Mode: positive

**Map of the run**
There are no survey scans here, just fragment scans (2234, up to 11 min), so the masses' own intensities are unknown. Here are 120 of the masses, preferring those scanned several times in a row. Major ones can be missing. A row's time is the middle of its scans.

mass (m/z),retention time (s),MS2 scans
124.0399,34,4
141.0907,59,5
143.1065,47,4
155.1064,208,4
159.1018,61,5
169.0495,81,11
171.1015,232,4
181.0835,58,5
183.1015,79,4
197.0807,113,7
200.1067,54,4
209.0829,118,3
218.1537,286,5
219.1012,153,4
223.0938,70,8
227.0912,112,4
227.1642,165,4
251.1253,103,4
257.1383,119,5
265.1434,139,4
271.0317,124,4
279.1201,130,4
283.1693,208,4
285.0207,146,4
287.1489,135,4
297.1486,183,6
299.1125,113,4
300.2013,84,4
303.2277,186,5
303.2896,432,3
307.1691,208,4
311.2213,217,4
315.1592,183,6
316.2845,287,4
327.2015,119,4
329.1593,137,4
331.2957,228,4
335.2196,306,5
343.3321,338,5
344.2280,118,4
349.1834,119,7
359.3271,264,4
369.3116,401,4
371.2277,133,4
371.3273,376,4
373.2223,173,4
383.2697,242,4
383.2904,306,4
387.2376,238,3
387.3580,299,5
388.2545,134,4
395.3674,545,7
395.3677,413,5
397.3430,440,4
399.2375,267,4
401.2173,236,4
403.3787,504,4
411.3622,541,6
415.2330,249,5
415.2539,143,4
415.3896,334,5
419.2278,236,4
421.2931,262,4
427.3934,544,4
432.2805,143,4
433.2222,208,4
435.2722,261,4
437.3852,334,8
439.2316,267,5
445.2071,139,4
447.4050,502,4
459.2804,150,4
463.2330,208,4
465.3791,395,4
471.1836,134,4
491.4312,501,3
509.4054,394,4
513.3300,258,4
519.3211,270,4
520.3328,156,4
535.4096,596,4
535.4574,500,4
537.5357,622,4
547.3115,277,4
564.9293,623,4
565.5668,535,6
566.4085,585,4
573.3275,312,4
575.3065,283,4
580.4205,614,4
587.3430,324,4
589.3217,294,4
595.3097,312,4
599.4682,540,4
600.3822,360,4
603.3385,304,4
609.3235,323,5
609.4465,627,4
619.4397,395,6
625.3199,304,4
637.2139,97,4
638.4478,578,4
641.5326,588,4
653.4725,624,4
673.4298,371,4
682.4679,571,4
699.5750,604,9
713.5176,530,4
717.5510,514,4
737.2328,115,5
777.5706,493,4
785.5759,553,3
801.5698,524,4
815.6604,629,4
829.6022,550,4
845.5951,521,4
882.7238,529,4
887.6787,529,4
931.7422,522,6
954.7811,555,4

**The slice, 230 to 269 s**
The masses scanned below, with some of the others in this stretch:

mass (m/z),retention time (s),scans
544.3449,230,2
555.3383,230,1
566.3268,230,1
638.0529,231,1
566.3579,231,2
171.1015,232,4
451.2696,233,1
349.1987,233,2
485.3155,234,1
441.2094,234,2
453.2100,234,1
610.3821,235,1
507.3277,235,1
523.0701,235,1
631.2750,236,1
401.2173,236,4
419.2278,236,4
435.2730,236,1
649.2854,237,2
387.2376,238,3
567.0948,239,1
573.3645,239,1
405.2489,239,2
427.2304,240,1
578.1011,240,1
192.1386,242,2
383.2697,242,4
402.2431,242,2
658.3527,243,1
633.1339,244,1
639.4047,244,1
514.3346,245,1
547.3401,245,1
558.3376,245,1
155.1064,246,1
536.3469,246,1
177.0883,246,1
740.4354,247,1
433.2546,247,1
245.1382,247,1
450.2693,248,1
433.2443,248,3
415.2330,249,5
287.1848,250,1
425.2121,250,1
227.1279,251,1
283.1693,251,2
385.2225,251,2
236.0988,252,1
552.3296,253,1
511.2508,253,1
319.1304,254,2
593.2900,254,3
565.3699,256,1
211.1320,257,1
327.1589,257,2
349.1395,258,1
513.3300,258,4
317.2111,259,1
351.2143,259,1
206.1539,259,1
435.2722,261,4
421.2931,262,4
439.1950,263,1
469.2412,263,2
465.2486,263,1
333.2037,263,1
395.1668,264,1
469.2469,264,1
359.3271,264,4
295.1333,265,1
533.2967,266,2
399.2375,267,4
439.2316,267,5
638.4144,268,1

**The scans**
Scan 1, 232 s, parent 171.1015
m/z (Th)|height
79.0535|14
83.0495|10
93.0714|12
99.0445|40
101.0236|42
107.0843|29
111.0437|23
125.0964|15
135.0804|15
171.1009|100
Ion C9H15O3+, likely [M+H]+ of C9H14O3; structure open. (p = 0.95)

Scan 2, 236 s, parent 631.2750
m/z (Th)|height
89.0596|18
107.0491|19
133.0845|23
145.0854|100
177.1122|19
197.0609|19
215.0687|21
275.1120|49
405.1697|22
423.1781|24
Best ion formula, uncertain: C33H43O12+. (p = 0.79)

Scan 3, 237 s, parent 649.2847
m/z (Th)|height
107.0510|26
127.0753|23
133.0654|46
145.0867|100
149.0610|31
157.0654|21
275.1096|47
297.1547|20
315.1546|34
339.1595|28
Best ion formula, uncertain: C33H45O13+. Another ion of the same compound would help confirm this. (p = 0.67)

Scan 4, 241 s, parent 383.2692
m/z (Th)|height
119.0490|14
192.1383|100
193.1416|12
The ion is C24H35N2O2+. (p = 1.00)

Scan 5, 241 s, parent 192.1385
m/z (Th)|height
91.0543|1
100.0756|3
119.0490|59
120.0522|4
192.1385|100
The ion is C12H18NO+. (p = 1.00) Likely class: Benzene and substituted derivatives.

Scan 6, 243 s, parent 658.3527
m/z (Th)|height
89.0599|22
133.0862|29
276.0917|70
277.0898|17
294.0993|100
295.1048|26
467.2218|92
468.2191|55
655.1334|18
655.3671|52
Small ions: 133.0862 C6H13O3+, 89.0599 C4H9O2+.

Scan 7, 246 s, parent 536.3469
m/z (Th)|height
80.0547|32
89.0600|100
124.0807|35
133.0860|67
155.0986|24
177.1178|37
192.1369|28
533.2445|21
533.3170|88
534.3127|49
Small ions: 133.0860 C6H13O3+, 89.0600 C4H9O2+.

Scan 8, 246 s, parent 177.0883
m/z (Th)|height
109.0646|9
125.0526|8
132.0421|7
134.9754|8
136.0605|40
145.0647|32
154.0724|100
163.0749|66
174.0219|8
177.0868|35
Best ion formula, uncertain: C9H14NaO2+. Another ion of the same compound would help confirm this. Much of the strong signal is not assigned to this ion.

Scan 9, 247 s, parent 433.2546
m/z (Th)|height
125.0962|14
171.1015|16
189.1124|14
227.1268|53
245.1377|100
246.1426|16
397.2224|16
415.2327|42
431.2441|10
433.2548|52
Small ions: 171.1015 C9H15O3+, 125.0962 C8H13O+.

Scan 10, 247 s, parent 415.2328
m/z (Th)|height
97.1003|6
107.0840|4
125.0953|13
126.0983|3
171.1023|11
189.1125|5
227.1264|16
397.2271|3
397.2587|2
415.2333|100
The ion is C21H35O8+. Another ion of the same compound would help confirm this. (p = 0.96)

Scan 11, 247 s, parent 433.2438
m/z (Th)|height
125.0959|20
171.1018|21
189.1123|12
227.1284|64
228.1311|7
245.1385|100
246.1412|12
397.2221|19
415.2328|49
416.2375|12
Best ion formula, uncertain: C21H37O9+.

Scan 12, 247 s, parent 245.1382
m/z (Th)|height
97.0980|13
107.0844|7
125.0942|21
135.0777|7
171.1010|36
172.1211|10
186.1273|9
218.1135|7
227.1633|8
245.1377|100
The ion is C12H21O5+. This scan alone may not settle the call.

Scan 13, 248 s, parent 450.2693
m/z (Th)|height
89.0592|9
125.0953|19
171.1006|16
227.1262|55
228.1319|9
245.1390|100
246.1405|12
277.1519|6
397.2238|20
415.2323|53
Neutral losses: H2O + NH3 to 415.2323. Best ion formula, uncertain: C21H40NO9+.

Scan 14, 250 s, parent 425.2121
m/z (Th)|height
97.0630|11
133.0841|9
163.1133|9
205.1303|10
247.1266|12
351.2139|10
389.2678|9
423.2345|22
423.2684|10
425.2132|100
Unassigned.

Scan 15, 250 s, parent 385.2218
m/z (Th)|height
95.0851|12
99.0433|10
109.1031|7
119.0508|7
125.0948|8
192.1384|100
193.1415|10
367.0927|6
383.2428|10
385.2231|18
Best ion formula, uncertain: C20H33O7+. This scan alone may not settle the call. Much of the strong signal is not assigned to this ion.

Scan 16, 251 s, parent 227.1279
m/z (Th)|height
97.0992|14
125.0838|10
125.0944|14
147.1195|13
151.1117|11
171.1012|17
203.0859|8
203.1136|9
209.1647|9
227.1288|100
Best ion formula, uncertain: C12H19O4+. May be an in-source fragment.

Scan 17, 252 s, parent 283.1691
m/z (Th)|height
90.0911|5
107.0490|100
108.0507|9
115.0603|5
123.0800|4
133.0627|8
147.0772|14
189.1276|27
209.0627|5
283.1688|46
The ion is C19H23O2+. This scan alone may not settle the call. (p = 0.94)

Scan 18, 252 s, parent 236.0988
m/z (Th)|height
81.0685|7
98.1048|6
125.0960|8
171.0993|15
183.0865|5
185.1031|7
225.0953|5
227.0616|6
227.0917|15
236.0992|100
Unknown.

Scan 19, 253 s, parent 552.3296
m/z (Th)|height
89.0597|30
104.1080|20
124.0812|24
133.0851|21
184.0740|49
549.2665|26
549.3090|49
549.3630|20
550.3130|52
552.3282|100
Small ions: 89.0597 C4H9O2+.

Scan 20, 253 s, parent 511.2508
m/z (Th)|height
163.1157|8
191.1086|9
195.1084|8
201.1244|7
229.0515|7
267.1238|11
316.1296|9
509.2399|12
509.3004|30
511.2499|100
Best ion formula, uncertain: C24H40NaO10+. Another ion of the same compound would help confirm this.

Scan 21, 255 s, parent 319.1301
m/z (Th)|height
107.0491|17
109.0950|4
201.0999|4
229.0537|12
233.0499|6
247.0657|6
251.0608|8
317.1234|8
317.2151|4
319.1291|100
The ion is C19H20NaO3+. Another ion of the same compound would help confirm this.

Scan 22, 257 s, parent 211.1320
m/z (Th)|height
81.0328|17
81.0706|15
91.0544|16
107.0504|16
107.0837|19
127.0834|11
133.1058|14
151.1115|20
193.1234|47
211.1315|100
Neutral losses: C2H4O2 to 151.1115. The ion is C12H19O3+. This scan alone may not settle the call.

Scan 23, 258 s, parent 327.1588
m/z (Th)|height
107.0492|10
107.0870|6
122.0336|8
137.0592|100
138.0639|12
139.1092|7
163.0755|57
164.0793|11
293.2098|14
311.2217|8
Peaks explained: 163.0755 C10H11O2+, 137.0592 C8H9O2+, 107.0492 C7H7O+. The ion is C20H23O4+. (p = 1.00).
Structure candidates, most likely first: COc1cc(CCC=CC(=O)CCc2ccc(O)cc2)ccc1O as [M+H]+ 0.06; COc1cc(CCC(O)CC(=O)CCc2ccc(O)cc2)ccc1O as [M+H-H2O]+ 0.04; not listed 0.90

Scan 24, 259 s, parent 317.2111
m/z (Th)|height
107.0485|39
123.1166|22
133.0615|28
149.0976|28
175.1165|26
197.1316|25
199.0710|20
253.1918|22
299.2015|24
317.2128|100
Small ions: 123.1166 C9H15+.

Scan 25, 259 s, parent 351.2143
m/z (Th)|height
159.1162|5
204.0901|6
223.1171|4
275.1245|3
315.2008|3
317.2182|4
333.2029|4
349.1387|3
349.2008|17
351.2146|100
Neutral losses: H2O to 333.2029. Best ion formula, uncertain: C18H32NaO5+. This scan alone may not settle the call.

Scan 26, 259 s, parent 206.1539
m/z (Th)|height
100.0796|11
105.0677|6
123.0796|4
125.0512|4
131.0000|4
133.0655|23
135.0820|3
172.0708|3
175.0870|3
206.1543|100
Peaks explained: 133.0655 C9H9O+, 123.0796 C8H11O+. Best ion formula, uncertain: C13H20NO+.

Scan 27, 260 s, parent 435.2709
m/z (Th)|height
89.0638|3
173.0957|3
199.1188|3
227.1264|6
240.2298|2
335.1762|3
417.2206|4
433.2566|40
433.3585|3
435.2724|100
Best ion formula, uncertain: C23H40NaO6+. This scan alone may not settle the call.

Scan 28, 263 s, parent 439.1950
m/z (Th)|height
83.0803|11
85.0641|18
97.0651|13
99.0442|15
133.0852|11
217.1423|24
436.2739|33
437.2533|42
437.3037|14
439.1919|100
Small ions: 99.0442 C5H7O2+, 97.0651 C6H9O+.

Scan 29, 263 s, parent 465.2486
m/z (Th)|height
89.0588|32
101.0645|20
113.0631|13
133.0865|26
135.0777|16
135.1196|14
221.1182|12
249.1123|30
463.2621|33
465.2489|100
Best ion formula, uncertain: C25H37O8+.

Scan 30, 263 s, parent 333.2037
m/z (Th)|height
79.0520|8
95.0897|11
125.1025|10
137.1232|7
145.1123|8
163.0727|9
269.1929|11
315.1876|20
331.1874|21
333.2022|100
Best ion formula, uncertain: C18H30NaO4+.

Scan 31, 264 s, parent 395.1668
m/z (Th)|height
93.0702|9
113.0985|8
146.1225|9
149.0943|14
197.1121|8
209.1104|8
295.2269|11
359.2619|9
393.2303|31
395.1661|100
Small ions: 93.0702 C7H9+.

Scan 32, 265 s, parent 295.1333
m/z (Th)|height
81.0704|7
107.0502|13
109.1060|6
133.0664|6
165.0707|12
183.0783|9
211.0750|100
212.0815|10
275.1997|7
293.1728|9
Best ion formula, uncertain: C19H19O3+. (p = 0.57)

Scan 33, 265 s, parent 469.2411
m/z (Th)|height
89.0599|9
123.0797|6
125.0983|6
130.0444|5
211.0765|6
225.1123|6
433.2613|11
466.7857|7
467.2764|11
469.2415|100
Best ion formula, uncertain: C23H34N4NaO5+. Another ion of the same compound would help confirm this.

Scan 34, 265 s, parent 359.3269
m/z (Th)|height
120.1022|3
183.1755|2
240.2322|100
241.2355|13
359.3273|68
Likely CCCCCCCCCCCC(=O)NCCC[N+](C)(C)CC(O)CO or a close isomer (C20H43N2O3, [M]+). (p = 0.74)

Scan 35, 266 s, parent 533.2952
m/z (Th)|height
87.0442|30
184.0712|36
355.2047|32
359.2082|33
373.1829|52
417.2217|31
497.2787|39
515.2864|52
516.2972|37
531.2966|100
Small ions: 87.0442 C4H7O2+.

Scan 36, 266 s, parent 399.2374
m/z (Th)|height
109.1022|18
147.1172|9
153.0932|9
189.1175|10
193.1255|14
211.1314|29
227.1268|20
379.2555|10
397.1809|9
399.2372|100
Best ion formula, uncertain: C21H35O7+. This scan alone may not settle the call.

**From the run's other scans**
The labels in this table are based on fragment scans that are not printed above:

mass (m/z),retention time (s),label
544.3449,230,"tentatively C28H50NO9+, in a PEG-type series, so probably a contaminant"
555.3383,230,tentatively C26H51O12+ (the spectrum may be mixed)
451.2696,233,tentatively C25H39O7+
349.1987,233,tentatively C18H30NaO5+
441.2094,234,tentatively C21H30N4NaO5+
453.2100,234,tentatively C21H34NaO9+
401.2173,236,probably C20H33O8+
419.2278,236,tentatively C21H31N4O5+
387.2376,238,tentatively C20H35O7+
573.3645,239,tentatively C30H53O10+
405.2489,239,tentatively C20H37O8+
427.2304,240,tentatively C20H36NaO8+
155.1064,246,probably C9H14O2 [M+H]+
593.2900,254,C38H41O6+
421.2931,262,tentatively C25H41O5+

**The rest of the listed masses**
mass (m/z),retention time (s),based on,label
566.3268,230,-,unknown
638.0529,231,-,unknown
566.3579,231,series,"likely a PEG-type polymer or detergent, in a series 44.026 Da apart in neutral mass"
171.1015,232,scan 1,probably C9H14O3 [M+H]+
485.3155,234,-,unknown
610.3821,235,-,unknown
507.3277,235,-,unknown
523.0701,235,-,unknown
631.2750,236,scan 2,tentatively C33H43O12+
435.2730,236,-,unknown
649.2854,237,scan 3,tentatively C33H45O13+
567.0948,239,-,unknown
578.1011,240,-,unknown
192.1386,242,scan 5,C12H18NO+
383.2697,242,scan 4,C24H35N2O2+
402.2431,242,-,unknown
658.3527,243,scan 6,unknown
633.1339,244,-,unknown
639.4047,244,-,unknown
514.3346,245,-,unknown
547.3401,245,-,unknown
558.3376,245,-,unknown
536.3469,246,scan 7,unknown
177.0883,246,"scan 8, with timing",probably [M+Na]+ of the molecule that gives 155.1064 (C9H14O2)
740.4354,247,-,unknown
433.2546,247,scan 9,unknown
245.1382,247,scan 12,probably C12H21O5+
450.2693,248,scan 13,tentatively C21H40NO9+
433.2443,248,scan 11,tentatively C21H37O9+
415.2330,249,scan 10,probably C21H35O8+
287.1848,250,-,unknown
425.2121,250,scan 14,unknown
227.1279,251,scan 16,tentatively C12H19O4+
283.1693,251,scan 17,probably C19H23O2+
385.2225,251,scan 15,tentatively C20H33O7+ (the spectrum may be mixed)
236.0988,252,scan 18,unknown
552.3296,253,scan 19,unknown
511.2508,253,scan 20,tentatively C24H40NaO10+
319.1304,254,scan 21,probably C19H20NaO3+
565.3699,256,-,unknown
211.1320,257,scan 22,probably C12H19O3+
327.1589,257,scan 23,C20H23O4+
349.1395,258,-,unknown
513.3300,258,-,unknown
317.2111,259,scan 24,unknown
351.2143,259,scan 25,tentatively C18H32NaO5+
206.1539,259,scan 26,tentatively C13H20NO+
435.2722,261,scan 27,tentatively C23H40NaO6+
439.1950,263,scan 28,unknown
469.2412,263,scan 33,tentatively C23H34N4NaO5+
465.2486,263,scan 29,tentatively C25H37O8+
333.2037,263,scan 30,tentatively C18H30NaO4+
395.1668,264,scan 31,unknown
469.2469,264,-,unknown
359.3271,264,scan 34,"likely CCCCCCCCCCCC(=O)NCCC[N+](C)(C)CC(O)CO or an isomer, C20H43N2O3 [M]+, usually a lab contaminant"
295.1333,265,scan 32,tentatively C19H19O3+
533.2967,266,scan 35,unknown
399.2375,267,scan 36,tentatively C21H35O7+
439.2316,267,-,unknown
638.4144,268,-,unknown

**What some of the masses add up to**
- At 246 s, 2 masses probably come from one molecule, C9H14O2: 155.1064 [M+H]+ and 177.0883 [M+Na]+.